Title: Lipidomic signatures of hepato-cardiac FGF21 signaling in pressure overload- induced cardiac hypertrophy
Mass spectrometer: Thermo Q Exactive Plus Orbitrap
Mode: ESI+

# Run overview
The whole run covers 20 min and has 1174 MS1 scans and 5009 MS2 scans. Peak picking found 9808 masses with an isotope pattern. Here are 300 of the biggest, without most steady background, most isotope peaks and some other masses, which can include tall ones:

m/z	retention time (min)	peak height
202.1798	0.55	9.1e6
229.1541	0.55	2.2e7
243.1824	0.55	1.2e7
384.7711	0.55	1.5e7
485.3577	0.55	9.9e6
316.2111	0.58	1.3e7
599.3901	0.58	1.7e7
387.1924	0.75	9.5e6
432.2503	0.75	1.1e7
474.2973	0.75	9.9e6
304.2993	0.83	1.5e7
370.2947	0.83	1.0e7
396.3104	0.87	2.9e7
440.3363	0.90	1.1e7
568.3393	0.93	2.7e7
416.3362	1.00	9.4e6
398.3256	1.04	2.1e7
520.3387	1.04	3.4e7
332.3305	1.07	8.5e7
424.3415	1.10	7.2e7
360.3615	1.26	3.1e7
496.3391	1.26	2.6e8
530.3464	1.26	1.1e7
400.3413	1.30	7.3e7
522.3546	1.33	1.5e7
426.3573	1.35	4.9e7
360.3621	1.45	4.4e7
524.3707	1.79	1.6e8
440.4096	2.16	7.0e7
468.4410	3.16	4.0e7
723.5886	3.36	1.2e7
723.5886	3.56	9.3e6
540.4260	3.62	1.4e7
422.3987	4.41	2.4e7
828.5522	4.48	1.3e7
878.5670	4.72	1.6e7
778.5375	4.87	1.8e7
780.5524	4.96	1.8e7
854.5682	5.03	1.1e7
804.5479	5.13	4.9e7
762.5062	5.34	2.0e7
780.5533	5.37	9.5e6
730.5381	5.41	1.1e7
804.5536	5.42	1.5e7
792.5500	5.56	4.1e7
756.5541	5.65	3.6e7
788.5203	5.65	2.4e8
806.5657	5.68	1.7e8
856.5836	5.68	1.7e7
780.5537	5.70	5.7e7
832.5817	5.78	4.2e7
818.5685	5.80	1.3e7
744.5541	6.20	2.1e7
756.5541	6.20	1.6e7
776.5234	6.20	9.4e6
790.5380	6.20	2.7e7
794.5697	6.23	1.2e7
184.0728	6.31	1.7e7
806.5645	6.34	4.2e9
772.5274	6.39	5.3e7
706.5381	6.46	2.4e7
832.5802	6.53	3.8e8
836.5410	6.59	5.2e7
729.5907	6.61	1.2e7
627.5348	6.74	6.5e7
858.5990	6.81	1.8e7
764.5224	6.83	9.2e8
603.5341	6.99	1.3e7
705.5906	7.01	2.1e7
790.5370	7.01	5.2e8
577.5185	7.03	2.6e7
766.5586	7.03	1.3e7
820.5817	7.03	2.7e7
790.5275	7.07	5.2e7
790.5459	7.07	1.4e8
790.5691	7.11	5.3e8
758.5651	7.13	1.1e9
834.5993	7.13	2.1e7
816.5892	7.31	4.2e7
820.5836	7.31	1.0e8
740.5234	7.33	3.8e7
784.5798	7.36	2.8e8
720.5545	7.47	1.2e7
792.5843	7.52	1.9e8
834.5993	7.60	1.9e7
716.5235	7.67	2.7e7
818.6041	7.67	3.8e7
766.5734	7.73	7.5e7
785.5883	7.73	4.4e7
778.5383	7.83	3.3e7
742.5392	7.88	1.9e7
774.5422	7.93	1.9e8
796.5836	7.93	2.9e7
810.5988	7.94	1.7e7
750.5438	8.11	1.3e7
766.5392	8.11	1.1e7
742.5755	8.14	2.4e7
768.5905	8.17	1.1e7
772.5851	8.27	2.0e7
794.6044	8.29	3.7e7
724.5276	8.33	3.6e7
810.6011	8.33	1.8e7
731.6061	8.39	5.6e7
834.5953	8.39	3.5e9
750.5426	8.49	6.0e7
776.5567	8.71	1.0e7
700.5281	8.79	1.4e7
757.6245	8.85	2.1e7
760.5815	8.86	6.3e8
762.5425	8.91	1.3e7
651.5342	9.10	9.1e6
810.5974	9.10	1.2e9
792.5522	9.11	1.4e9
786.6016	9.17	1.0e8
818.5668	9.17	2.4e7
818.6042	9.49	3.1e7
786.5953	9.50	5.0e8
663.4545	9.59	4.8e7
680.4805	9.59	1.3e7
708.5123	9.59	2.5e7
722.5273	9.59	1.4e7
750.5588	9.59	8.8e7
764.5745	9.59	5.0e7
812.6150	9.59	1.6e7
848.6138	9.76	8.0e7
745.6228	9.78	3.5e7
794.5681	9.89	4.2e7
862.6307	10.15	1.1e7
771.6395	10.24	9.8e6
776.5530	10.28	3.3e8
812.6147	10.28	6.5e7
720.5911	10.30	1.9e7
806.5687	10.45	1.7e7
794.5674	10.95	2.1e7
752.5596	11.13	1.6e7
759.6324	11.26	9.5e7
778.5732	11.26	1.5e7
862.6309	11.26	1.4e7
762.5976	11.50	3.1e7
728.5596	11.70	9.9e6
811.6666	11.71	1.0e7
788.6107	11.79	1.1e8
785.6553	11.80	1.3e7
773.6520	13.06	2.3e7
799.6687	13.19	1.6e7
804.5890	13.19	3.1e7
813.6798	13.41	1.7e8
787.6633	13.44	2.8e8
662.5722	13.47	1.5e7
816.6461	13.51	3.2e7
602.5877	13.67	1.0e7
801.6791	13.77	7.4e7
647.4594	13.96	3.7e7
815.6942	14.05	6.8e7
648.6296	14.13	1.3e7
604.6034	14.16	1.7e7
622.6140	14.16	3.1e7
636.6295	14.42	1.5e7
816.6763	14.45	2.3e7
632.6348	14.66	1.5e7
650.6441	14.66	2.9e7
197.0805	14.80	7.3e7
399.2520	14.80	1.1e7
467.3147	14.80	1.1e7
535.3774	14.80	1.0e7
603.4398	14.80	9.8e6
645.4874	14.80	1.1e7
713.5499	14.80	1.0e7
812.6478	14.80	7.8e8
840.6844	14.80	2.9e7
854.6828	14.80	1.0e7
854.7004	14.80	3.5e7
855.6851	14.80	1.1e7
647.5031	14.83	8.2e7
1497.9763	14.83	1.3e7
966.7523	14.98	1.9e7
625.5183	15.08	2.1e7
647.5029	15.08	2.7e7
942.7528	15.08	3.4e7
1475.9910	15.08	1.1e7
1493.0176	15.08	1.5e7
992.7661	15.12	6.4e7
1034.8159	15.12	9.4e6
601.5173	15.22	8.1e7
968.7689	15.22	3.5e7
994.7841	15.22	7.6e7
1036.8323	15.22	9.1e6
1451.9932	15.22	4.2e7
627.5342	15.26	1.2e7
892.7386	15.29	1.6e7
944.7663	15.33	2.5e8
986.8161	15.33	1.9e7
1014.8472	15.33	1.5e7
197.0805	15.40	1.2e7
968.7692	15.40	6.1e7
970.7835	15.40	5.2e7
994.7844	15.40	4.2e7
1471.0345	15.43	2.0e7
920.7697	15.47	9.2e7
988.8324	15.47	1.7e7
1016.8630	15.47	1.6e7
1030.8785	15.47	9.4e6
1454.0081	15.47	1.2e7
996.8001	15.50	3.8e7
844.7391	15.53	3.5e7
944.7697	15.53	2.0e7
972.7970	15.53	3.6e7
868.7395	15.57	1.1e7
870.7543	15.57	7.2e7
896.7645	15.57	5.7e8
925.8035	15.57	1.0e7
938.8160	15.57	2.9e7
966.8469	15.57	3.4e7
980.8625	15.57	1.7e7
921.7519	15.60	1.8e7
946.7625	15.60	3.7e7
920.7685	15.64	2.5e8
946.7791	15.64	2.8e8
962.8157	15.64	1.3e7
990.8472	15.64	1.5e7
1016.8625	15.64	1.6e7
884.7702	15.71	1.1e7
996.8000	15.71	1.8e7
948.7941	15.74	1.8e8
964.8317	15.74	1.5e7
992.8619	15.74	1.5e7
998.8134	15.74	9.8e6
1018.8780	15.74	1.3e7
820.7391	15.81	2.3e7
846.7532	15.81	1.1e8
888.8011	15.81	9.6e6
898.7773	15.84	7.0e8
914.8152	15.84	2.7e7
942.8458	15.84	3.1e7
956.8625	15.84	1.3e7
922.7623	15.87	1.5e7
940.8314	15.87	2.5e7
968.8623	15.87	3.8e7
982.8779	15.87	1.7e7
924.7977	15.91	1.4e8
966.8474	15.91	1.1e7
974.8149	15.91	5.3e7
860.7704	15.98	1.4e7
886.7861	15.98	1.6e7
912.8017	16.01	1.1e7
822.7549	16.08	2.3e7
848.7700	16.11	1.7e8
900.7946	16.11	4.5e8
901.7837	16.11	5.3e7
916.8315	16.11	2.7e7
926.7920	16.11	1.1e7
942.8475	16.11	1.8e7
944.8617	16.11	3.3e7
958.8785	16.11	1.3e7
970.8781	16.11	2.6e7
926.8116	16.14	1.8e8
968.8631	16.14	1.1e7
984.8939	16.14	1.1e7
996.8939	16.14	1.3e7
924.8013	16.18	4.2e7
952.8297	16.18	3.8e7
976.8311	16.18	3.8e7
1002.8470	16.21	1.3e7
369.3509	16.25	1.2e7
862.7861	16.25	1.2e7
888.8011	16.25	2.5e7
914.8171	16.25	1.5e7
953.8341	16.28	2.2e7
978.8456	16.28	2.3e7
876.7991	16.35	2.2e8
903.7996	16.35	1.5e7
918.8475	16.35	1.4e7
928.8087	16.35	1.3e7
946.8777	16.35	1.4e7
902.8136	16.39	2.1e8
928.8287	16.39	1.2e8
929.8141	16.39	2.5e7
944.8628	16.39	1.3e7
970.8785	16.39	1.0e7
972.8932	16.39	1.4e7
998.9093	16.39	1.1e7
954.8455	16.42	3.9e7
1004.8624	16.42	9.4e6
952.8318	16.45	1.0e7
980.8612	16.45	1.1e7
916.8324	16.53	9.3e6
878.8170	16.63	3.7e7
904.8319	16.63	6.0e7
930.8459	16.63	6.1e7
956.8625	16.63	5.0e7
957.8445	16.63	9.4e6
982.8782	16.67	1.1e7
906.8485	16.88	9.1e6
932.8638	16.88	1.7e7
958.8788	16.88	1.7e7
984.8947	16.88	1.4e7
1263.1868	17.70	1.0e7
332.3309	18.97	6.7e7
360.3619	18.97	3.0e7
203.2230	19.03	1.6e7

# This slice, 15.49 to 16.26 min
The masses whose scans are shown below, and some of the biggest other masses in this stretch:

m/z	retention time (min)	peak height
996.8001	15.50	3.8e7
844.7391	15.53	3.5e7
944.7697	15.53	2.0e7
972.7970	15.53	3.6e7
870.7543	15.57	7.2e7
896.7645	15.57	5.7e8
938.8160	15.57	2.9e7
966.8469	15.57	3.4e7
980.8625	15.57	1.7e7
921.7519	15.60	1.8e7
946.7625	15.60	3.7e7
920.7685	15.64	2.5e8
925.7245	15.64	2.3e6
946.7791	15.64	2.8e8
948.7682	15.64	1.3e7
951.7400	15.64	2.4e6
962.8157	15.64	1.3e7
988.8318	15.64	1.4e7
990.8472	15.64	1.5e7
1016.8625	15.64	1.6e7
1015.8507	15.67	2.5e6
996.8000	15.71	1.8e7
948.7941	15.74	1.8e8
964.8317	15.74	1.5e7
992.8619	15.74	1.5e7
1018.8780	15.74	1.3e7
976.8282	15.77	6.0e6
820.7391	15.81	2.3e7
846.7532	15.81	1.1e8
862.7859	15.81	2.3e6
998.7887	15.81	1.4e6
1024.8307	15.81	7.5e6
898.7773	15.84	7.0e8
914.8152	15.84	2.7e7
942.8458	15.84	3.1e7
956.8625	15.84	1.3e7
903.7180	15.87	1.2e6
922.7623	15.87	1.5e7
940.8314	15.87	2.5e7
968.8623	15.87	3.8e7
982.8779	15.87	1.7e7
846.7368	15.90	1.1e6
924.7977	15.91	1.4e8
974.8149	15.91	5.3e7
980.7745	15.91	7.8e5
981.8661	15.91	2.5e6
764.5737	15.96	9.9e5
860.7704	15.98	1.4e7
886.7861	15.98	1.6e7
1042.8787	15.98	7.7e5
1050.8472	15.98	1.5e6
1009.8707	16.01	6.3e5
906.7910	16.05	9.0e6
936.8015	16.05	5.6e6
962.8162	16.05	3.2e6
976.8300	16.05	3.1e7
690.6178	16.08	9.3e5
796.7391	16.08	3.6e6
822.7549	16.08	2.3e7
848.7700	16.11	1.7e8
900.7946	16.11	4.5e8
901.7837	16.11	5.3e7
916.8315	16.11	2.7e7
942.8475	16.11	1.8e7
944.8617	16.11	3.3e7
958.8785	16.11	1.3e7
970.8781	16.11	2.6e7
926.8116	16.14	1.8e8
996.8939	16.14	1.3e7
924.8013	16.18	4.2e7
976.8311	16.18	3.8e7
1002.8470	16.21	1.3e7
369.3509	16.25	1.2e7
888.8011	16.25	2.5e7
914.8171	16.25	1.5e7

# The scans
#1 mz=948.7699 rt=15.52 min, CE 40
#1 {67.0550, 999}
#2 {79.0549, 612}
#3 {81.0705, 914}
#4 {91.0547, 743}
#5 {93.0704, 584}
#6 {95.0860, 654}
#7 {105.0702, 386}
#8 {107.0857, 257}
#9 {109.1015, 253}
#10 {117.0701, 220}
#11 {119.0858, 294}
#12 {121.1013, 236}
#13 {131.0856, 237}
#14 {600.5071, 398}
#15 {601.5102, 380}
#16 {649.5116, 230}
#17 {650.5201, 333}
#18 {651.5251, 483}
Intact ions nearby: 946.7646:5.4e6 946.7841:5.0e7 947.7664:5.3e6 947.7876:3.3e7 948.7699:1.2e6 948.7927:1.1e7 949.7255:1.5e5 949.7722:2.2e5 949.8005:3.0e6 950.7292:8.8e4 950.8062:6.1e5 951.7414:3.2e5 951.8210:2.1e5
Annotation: Low-mass fragments fit 131.0856 C10H11+, 121.1013 C9H13+, 119.0858 C9H11+, 117.0701 C9H9+, 109.1015 C8H13+, 107.0857 C8H11+, 105.0702 C8H9+, 95.0860 C7H11+, 93.0704 C7H9+, 91.0547 C7H7+, 81.0705 C6H9+, 79.0549 C6H7+, 67.0550 C5H7+. The spectrum may be mixed.

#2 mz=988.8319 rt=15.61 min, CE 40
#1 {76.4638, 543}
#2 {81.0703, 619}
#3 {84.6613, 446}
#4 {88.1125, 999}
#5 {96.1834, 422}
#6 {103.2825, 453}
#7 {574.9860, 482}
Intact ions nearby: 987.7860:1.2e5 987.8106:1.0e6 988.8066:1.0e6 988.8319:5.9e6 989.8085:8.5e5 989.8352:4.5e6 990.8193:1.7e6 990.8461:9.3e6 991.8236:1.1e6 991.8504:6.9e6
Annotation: Tentative composition C64H110NO6+. Some main peaks are unassigned, so the spectrum may be mixed.

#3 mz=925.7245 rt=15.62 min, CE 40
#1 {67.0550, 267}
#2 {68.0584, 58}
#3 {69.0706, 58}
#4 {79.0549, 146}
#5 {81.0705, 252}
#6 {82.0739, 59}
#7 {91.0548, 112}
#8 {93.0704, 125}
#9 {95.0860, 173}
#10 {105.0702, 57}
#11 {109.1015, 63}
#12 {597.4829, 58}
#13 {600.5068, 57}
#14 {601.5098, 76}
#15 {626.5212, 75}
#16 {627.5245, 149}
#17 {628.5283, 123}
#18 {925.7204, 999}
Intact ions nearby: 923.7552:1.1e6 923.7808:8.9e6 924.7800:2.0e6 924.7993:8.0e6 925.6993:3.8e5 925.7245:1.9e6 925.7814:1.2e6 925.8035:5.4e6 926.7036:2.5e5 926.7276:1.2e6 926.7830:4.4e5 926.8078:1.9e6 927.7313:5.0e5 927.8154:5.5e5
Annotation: Low-mass fragments fit 109.1015 C8H13+, 105.0702 C8H9+, 95.0860 C7H11+, 93.0704 C7H9+, 91.0548 C7H7+, 81.0705 C6H9+, 79.0549 C6H7+, 69.0706 C5H9+, 67.0550 C5H7+. The spectrum may be mixed.

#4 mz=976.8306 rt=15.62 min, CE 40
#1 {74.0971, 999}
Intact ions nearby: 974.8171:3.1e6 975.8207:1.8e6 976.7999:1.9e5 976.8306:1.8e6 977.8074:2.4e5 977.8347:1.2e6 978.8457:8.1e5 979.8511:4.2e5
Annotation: Tentative composition C61H111NNaO6+. This ion alone may not settle the call. Confidence 0.87.
Fragment ions: m/z 74.0971 C4H12N+

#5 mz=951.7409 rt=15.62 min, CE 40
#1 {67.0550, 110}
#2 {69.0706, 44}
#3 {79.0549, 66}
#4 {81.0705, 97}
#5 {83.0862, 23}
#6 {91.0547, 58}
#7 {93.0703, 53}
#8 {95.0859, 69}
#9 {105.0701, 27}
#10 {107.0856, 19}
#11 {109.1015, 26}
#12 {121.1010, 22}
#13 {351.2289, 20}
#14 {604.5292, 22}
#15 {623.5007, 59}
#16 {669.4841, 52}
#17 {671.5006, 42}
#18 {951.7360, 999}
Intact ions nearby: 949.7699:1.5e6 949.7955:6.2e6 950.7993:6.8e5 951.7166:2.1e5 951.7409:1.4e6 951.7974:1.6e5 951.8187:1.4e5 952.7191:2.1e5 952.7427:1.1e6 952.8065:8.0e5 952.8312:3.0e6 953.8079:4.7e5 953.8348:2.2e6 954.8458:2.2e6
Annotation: Low-mass fragments fit 121.1010 C9H13+, 109.1015 C8H13+, 107.0856 C8H11+, 105.0701 C8H9+, 95.0859 C7H11+, 93.0703 C7H9+, 91.0547 C7H7+, 83.0862 C6H11+, 81.0705 C6H9+, 79.0549 C6H7+, 69.0706 C5H9+, 67.0550 C5H7+.

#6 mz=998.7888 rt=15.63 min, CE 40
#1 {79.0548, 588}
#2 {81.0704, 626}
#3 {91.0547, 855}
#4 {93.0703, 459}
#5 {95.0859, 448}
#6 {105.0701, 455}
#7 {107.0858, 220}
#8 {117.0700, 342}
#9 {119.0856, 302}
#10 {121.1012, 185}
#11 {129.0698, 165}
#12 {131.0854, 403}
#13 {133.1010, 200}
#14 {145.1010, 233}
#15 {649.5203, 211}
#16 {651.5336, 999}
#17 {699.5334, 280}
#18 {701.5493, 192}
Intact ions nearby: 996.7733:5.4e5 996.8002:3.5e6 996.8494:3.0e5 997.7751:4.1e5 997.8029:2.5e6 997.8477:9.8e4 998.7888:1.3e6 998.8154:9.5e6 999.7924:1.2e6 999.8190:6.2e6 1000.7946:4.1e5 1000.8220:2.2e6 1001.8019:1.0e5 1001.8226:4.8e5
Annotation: Low-mass fragments fit 145.1010 C11H13+, 133.1010 C10H13+, 131.0854 C10H11+, 129.0698 C10H9+, 121.1012 C9H13+, 119.0856 C9H11+, 117.0700 C9H9+, 107.0858 C8H11+, 105.0701 C8H9+, 95.0859 C7H11+, 93.0703 C7H9+, 91.0547 C7H7+, 81.0704 C6H9+, 79.0548 C6H7+. The spectrum may be mixed.

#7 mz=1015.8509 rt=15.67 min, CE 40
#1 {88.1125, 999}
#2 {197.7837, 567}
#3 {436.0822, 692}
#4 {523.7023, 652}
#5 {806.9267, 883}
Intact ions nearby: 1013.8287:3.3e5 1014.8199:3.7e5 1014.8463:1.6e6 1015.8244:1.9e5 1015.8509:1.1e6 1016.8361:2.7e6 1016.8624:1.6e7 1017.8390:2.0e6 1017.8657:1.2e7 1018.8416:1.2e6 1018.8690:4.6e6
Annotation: Tentative composition C66H112NO6+. What was isolated is the M+1 isotope of that ion.

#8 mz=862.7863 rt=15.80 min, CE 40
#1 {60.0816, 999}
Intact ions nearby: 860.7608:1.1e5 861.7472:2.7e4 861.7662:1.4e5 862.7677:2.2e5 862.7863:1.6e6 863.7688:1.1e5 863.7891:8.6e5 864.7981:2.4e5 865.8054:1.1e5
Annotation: Tentative composition C54H104NO6+. Confidence 0.77.
Fragment ions: m/z 60.0816 C3H10N+

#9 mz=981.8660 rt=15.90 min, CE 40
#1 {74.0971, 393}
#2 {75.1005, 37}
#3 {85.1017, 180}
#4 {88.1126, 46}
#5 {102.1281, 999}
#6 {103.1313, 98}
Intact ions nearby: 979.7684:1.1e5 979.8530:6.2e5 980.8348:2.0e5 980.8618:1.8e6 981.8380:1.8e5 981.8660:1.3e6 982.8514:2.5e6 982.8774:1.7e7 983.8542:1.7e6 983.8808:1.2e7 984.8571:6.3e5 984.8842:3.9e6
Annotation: The ion is C63H114NO6+. Confidence 0.92. Class: Glycerolipids. What was isolated is the M+1 isotope of that ion.

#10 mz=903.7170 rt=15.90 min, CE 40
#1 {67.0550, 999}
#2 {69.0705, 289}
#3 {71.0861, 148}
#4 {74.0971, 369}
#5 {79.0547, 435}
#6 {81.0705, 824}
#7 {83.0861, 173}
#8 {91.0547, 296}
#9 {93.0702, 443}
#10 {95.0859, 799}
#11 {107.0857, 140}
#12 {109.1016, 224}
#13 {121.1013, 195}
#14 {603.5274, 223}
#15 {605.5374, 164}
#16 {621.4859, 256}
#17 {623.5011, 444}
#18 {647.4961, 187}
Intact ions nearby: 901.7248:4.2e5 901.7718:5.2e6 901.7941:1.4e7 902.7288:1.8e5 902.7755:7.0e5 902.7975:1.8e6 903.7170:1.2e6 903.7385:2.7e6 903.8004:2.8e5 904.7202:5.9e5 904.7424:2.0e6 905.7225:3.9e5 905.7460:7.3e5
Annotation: Low-mass fragments fit 121.1013 C9H13+, 109.1016 C8H13+, 107.0857 C8H11+, 95.0859 C7H11+, 93.0702 C7H9+, 91.0547 C7H7+, 83.0861 C6H11+, 81.0705 C6H9+, 79.0547 C6H7+, 74.0971 C4H12N+, 71.0861 C5H11+, 69.0705 C5H9+, 67.0550 C5H7+. The spectrum may be mixed.

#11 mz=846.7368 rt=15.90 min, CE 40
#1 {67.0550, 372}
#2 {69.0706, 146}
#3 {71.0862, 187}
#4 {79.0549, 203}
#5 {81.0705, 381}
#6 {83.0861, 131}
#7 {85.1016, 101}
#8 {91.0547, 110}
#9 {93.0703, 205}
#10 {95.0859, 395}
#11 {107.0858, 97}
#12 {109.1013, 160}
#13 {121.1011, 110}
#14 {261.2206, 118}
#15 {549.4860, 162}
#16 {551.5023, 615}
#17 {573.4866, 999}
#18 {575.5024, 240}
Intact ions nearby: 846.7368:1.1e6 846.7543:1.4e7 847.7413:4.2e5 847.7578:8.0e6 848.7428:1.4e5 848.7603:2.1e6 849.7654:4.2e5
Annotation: Low-mass fragments fit 121.1011 C9H13+, 109.1013 C8H13+, 107.0858 C8H11+, 95.0859 C7H11+, 93.0703 C7H9+, 91.0547 C7H7+, 85.1016 C6H13+, 83.0861 C6H11+, 81.0705 C6H9+, 79.0549 C6H7+, 71.0862 C5H11+, 69.0706 C5H9+, 67.0550 C5H7+. The spectrum may be mixed.

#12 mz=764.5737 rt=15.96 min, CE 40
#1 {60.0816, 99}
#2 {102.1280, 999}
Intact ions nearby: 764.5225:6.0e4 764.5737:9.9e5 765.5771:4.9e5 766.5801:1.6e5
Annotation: Low-mass fragments fit 102.1280 C6H16N+, 60.0816 C3H10N+.

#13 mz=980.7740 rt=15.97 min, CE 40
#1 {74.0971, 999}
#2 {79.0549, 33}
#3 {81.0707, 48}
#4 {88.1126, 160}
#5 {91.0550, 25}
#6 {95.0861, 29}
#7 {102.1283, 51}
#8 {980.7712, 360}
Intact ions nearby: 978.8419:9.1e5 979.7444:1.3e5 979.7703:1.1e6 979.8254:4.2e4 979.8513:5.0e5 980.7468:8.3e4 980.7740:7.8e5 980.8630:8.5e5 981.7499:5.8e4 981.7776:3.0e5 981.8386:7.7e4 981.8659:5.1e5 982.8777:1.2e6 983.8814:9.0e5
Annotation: The ion is C63H104NaO6+. What was isolated is the M+1 isotope of that ion. The spectrum may be mixed.

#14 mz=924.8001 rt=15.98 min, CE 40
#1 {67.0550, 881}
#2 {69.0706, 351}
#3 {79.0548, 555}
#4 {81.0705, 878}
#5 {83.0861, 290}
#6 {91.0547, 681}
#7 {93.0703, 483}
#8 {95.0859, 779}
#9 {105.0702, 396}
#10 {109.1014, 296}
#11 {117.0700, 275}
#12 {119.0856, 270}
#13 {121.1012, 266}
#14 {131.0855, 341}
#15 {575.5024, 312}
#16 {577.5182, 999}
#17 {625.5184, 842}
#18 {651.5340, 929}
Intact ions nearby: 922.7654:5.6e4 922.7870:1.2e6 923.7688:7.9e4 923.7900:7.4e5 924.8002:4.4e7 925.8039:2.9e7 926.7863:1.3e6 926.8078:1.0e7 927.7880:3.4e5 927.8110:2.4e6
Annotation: triacylglycerol; TG 56:6; C59H102O6; [M+NH4]+. Sum composition; the individual chains are not resolved.
Fragment ions: m/z 651.5340 C43H71O4+ | m/z 625.5184 C41H69O4+ | m/z 577.5182 C37H69O4+ | m/z 575.5024 C37H67O4+ | m/z 131.0855 C10H11+ | m/z 121.1012 C9H13+ | m/z 119.0856 C9H11+ | m/z 117.0700 C9H9+ | m/z 109.1014 C8H13+ | m/z 105.0702 C8H9+ | m/z 95.0859 C7H11+ | m/z 93.0703 C7H9+ | m/z 91.0547 C7H7+ | m/z 83.0861 C6H11+ | m/z 81.0705 C6H9+ | m/z 79.0548 C6H7+ | m/z 69.0706 C5H9+ | m/z 67.0550 C5H7+

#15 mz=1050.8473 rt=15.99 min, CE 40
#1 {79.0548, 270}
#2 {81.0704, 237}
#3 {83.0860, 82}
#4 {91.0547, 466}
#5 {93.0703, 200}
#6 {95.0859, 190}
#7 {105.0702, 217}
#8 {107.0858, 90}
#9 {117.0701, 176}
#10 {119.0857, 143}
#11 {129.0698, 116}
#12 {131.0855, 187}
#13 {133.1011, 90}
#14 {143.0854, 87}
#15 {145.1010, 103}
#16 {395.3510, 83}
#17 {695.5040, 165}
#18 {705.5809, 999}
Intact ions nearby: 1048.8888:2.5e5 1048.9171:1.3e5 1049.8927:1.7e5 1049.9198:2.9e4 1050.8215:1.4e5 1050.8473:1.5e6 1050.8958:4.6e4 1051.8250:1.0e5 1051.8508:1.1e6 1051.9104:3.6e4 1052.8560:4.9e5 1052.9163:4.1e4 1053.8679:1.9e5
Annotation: Likely formula C69H108O6 ([M+NH4]+, ion C69H112NO6+). Confidence 0.97. Class: Glycerolipids.
Fragment ions: m/z 705.5809 C47H77O4+ | m/z 695.5040 C47H67O4+ | m/z 395.3510 C25H47O3+ | m/z 145.1010 C11H13+ | m/z 143.0854 C11H11+ | m/z 133.1011 C10H13+ | m/z 131.0855 C10H11+ | m/z 129.0698 C10H9+ | m/z 119.0857 C9H11+ | m/z 117.0701 C9H9+ | m/z 107.0858 C8H11+ | m/z 105.0702 C8H9+ | m/z 95.0859 C7H11+ | m/z 93.0703 C7H9+ | m/z 91.0547 C7H7+ | m/z 83.0860 C6H11+ | m/z 81.0704 C6H9+ | m/z 79.0548 C6H7+

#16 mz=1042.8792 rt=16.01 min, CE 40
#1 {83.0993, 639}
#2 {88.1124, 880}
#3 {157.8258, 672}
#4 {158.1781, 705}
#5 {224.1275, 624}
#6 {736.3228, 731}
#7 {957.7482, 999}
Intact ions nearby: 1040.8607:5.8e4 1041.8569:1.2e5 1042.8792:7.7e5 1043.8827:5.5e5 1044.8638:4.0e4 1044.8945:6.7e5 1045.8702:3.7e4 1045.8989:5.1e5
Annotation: Tentative composition C68H116NO6+. This scan alone may not settle the call. Some main peaks are unassigned, so the spectrum may be mixed.

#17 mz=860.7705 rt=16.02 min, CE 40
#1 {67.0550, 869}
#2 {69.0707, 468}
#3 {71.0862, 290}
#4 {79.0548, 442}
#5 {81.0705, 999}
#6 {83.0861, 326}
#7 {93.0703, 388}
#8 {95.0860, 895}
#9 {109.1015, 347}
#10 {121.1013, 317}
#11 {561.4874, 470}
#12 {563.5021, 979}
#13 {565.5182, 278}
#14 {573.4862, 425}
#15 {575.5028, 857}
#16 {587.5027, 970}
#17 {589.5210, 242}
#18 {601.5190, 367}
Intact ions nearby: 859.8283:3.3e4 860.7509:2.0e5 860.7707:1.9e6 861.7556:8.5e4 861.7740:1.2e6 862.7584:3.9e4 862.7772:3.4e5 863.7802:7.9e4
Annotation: Lipid: TG 51:3 (C54H98O6, [M+NH4]+). Sum composition; the individual chains are not resolved.
Fragment ions: m/z 601.5190 C39H69O4+ | m/z 589.5210 C38H69O4+ | m/z 587.5027 C38H67O4+ | m/z 575.5028 C37H67O4+ | m/z 573.4862 C37H65O4+ | m/z 565.5182 C36H69O4+ | m/z 563.5021 C36H67O4+ | m/z 561.4874 C36H65O4+ | m/z 121.1013 C9H13+ | m/z 109.1015 C8H13+ | m/z 95.0860 C7H11+ | m/z 93.0703 C7H9+ | m/z 83.0861 C6H11+ | m/z 81.0705 C6H9+ | m/z 79.0548 C6H7+ | m/z 71.0862 C5H11+ | m/z 69.0707 C5H9+ | m/z 67.0550 C5H7+

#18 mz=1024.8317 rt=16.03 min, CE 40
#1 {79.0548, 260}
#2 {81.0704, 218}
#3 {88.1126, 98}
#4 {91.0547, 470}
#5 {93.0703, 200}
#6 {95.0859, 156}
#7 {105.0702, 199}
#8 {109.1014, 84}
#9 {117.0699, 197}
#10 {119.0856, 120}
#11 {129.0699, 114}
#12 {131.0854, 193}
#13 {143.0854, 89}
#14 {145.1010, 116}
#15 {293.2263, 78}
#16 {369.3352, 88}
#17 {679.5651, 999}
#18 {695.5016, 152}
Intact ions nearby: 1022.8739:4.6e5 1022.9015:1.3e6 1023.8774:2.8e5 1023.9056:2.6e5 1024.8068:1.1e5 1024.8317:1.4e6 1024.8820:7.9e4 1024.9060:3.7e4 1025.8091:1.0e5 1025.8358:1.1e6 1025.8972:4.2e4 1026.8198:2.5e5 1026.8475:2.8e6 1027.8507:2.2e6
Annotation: The ion is C67H110NO6+. Confidence 0.98. Class: Glycerolipids.
Fragment ions: m/z 695.5016 C47H67O4+ | m/z 679.5651 C45H75O4+ | m/z 369.3352 C23H45O3+ | m/z 293.2263 C22H29+ | m/z 145.1010 C11H13+ | m/z 143.0854 C11H11+ | m/z 131.0854 C10H11+ | m/z 129.0699 C10H9+ | m/z 119.0856 C9H11+ | m/z 117.0699 C9H9+ | m/z 109.1014 C8H13+ | m/z 105.0702 C8H9+ | m/z 95.0859 C7H11+ | m/z 93.0703 C7H9+ | m/z 91.0547 C7H7+ | m/z 81.0704 C6H9+ | m/z 79.0548 C6H7+

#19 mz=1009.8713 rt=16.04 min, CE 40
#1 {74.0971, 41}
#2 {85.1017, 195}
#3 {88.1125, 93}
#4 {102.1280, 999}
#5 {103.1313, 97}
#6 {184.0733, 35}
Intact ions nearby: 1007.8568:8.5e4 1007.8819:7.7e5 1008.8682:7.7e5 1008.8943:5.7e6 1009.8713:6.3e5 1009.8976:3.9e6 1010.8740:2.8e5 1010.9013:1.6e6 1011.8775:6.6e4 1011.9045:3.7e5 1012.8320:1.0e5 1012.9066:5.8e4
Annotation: Low-mass fragments fit 102.1280 C6H16N+, 88.1125 C5H14N+, 85.1017 C6H13+. The spectrum may be mixed.

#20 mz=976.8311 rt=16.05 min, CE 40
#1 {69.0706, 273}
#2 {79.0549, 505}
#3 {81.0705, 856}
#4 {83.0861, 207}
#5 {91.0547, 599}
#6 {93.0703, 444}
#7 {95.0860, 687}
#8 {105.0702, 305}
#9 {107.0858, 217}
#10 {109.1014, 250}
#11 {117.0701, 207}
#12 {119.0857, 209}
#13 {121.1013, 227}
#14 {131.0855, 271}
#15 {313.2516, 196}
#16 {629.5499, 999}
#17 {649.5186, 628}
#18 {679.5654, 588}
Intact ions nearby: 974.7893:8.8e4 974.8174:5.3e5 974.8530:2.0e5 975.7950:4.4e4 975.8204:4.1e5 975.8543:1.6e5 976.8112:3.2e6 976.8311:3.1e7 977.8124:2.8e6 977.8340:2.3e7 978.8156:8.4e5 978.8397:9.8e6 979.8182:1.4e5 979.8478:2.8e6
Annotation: The ion is C63H110NO6+. Confidence 0.99. Class: Glycerolipids.
Fragment ions: m/z 679.5654 C45H75O4+ | m/z 649.5186 C43H69O4+ | m/z 629.5499 C41H73O4+ | m/z 313.2516 C22H33O+ | m/z 131.0855 C10H11+ | m/z 121.1013 C9H13+ | m/z 119.0857 C9H11+ | m/z 117.0701 C9H9+ | m/z 109.1014 C8H13+ | m/z 107.0858 C8H11+ | m/z 105.0702 C8H9+ | m/z 95.0860 C7H11+ | m/z 93.0703 C7H9+ | m/z 91.0547 C7H7+ | m/z 83.0861 C6H11+ | m/z 81.0705 C6H9+ | m/z 79.0549 C6H7+ | m/z 69.0706 C5H9+

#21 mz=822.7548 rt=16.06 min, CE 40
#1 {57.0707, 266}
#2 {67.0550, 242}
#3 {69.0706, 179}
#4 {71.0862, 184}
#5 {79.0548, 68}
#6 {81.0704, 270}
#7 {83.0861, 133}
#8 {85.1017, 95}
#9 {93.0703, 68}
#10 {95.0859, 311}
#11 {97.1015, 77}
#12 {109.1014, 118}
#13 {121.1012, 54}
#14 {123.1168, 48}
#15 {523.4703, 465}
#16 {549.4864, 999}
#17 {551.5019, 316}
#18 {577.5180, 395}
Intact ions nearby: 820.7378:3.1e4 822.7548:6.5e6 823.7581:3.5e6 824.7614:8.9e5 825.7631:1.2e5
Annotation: [M+NH4]+ of TG 48:1, C51H96O6 (rule-based lipid annotation). Only the total of carbons and double bonds is known.
Fragment ions: m/z 577.5180 C37H69O4+ | m/z 551.5019 C35H67O4+ | m/z 549.4864 C35H65O4+ | m/z 123.1168 C9H15+ | m/z 121.1012 C9H13+ | m/z 109.1014 C8H13+ | m/z 97.1015 C7H13+ | m/z 95.0859 C7H11+ | m/z 93.0703 C7H9+ | m/z 85.1017 C6H13+ | m/z 83.0861 C6H11+ | m/z 81.0704 C6H9+ | m/z 79.0548 C6H7+ | m/z 71.0862 C5H11+ | m/z 69.0706 C5H9+ | m/z 67.0550 C5H7+ | m/z 57.0707 C4H9+

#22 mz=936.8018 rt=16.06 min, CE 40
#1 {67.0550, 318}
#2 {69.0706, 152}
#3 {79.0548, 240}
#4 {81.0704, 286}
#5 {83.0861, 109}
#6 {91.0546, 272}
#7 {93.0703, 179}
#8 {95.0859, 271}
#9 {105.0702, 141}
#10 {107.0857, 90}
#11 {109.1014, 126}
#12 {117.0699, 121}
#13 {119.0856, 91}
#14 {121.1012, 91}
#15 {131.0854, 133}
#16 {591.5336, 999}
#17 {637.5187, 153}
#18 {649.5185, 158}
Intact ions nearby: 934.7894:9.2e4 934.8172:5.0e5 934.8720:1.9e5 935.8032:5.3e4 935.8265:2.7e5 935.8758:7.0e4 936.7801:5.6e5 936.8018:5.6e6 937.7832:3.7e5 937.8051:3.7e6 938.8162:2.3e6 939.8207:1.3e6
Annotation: Level 3: TG 57:7 | C60H102O6 | [M+NH4]+. Sum composition; the individual chains are not resolved.
Fragment ions: m/z 649.5185 C43H69O4+ | m/z 637.5187 C42H69O4+ | m/z 591.5336 C38H71O4+ | m/z 131.0854 C10H11+ | m/z 121.1012 C9H13+ | m/z 119.0856 C9H11+ | m/z 117.0699 C9H9+ | m/z 109.1014 C8H13+ | m/z 107.0857 C8H11+ | m/z 105.0702 C8H9+ | m/z 95.0859 C7H11+ | m/z 93.0703 C7H9+ | m/z 91.0546 C7H7+ | m/z 83.0861 C6H11+ | m/z 81.0704 C6H9+ | m/z 79.0548 C6H7+ | m/z 69.0706 C5H9+ | m/z 67.0550 C5H7+

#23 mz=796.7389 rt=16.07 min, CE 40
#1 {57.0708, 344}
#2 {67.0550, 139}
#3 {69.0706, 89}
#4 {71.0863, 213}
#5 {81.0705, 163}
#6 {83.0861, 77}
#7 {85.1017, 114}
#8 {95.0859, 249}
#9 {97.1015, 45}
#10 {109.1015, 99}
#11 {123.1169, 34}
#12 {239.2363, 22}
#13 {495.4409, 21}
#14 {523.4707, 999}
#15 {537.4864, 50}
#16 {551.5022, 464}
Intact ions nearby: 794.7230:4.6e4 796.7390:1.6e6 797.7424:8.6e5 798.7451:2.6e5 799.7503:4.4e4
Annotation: Lipid: TG 46:0 (C49H94O6, [M+NH4]+). Only the total of carbons and double bonds is known.
Fragment ions: m/z 551.5022 C35H67O4+ | m/z 537.4864 C34H65O4+ | m/z 523.4707 C33H63O4+ | m/z 109.1015 C8H13+ | m/z 97.1015 C7H13+ | m/z 95.0859 C7H11+ | m/z 85.1017 C6H13+ | m/z 83.0861 C6H11+ | m/z 81.0705 C6H9+ | m/z 71.0863 C5H11+ | m/z 69.0706 C5H9+ | m/z 67.0550 C5H7+ | m/z 57.0708 C4H9+

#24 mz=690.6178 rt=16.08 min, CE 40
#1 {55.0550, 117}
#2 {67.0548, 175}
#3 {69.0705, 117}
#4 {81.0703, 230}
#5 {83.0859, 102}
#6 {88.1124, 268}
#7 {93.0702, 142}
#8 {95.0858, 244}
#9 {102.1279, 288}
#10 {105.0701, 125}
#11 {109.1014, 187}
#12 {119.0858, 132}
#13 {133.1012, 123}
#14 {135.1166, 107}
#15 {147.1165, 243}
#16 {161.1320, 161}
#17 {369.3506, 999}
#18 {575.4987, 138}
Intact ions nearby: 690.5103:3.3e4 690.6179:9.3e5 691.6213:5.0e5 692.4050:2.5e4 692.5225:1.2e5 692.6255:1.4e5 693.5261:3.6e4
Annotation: Tentative composition C47H80NO2+. Confidence 0.80. Class: Steroids and steroid derivatives.
Fragment ions: m/z 369.3506 C27H45+ | m/z 161.1320 C12H17+ | m/z 147.1165 C11H15+ | m/z 135.1166 C10H15+ | m/z 133.1012 C10H13+ | m/z 119.0858 C9H11+ | m/z 109.1014 C8H13+ | m/z 105.0701 C8H9+ | m/z 95.0858 C7H11+ | m/z 93.0702 C7H9+ | m/z 83.0859 C6H11+ | m/z 81.0703 C6H9+ | m/z 69.0705 C5H9+ | m/z 67.0548 C5H7+ | m/z 55.0550 C4H7+

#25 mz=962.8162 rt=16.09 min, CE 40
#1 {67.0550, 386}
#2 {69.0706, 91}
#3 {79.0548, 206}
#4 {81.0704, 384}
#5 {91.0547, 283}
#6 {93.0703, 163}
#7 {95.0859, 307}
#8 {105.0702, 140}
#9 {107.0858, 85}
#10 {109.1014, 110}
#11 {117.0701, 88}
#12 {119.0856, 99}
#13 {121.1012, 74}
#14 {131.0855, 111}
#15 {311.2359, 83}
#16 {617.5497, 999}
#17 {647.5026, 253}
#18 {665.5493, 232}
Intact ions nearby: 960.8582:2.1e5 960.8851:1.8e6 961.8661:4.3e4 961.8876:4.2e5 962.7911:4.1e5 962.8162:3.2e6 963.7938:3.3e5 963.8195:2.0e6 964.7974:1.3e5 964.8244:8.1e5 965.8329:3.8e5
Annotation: [M+NH4]+ of TG 59:8, C62H104O6 (rule-based lipid annotation).
Fragment ions: m/z 665.5493 C44H73O4+ | m/z 647.5026 C43H67O4+ | m/z 617.5497 C40H73O4+ | m/z 131.0855 C10H11+ | m/z 121.1012 C9H13+ | m/z 119.0856 C9H11+ | m/z 117.0701 C9H9+ | m/z 109.1014 C8H13+ | m/z 107.0858 C8H11+ | m/z 105.0702 C8H9+ | m/z 95.0859 C7H11+ | m/z 93.0703 C7H9+ | m/z 91.0547 C7H7+ | m/z 81.0704 C6H9+ | m/z 79.0548 C6H7+ | m/z 69.0706 C5H9+ | m/z 67.0550 C5H7+

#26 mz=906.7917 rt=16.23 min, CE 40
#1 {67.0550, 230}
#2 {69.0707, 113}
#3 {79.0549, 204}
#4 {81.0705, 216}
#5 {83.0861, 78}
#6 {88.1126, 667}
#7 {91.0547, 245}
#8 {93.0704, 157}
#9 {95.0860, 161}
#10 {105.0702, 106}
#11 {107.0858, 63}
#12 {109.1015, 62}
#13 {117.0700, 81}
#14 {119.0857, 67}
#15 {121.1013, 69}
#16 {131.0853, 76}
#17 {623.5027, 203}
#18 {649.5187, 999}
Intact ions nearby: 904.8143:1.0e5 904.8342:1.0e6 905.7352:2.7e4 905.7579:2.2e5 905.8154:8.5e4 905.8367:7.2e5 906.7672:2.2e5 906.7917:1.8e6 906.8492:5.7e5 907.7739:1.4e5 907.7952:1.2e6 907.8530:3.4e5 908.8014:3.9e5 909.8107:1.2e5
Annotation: The ion is C59H104NO5+. This ion alone may not settle the call. Confidence 0.91.
Fragment ions: m/z 649.5187 C43H69O4+ | m/z 623.5027 C41H67O4+ | m/z 131.0853 C10H11+ | m/z 121.1013 C9H13+ | m/z 119.0857 C9H11+ | m/z 117.0700 C9H9+ | m/z 109.1015 C8H13+ | m/z 107.0858 C8H11+ | m/z 105.0702 C8H9+ | m/z 95.0860 C7H11+ | m/z 93.0704 C7H9+ | m/z 91.0547 C7H7+ | m/z 88.1126 C5H14N+ | m/z 83.0861 C6H11+ | m/z 81.0705 C6H9+ | m/z 79.0549 C6H7+ | m/z 69.0707 C5H9+ | m/z 67.0550 C5H7+

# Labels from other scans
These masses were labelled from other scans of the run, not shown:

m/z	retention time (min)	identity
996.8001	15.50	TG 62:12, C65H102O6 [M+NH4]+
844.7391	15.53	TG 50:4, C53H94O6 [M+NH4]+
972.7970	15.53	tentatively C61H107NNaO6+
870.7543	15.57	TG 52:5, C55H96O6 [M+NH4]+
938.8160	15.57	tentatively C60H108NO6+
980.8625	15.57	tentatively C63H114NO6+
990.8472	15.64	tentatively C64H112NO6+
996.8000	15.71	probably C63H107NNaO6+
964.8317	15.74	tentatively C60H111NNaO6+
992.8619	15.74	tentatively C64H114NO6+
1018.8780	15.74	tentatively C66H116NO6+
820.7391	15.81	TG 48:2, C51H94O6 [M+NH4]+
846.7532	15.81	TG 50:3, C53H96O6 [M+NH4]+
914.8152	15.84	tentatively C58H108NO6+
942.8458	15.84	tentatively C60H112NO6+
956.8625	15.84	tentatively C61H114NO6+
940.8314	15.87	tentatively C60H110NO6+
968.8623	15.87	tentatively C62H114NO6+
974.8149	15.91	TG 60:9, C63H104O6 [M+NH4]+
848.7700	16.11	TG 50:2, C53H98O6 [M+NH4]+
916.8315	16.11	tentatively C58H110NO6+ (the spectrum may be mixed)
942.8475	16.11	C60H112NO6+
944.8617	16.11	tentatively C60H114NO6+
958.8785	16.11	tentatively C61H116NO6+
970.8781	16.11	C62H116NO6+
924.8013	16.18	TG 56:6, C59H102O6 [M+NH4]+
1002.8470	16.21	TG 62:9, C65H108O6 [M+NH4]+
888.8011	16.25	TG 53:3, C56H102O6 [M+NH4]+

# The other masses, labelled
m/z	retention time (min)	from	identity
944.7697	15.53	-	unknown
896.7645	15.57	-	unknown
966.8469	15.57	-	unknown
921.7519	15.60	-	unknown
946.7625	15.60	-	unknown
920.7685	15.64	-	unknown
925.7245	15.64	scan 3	unknown
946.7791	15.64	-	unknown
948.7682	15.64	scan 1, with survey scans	probably an isotope peak of 946.7625
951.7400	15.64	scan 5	unknown
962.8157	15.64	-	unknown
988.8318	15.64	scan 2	tentatively C64H110NO6+ (the spectrum may be mixed)
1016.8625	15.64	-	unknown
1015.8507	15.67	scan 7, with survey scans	probably an isotope peak of 1014.8474
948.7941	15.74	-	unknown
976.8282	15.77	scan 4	tentatively C61H111NNaO6+
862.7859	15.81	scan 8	tentatively C54H104NO6+
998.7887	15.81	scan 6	unknown
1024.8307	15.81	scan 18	C67H110NO6+
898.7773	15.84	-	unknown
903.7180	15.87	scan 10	unknown
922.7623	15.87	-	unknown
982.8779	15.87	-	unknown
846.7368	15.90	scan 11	unknown
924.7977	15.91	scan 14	TG 56:6, C59H102O6 [M+NH4]+
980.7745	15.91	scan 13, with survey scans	probably an isotope peak of 979.7707
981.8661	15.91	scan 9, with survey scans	probably an isotope peak of 980.8620
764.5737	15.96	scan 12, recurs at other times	unknown (perhaps background, or a peak's tail)
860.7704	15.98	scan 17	TG 51:3, C54H98O6 [M+NH4]+
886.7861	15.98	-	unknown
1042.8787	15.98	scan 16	tentatively C68H116NO6+ (the spectrum may be mixed)
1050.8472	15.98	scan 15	probably C69H108O6 [M+NH4]+
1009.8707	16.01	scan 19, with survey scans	probably an isotope peak of 1008.8671
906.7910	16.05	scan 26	probably C59H104NO5+
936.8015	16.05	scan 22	TG 57:7, C60H102O6 [M+NH4]+
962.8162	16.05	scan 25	TG 59:8, C62H104O6 [M+NH4]+
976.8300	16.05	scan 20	C63H110NO6+
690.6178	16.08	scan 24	tentatively C47H80NO2+
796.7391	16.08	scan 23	TG 46:0, C49H94O6 [M+NH4]+
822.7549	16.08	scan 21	TG 48:1, C51H96O6 [M+NH4]+
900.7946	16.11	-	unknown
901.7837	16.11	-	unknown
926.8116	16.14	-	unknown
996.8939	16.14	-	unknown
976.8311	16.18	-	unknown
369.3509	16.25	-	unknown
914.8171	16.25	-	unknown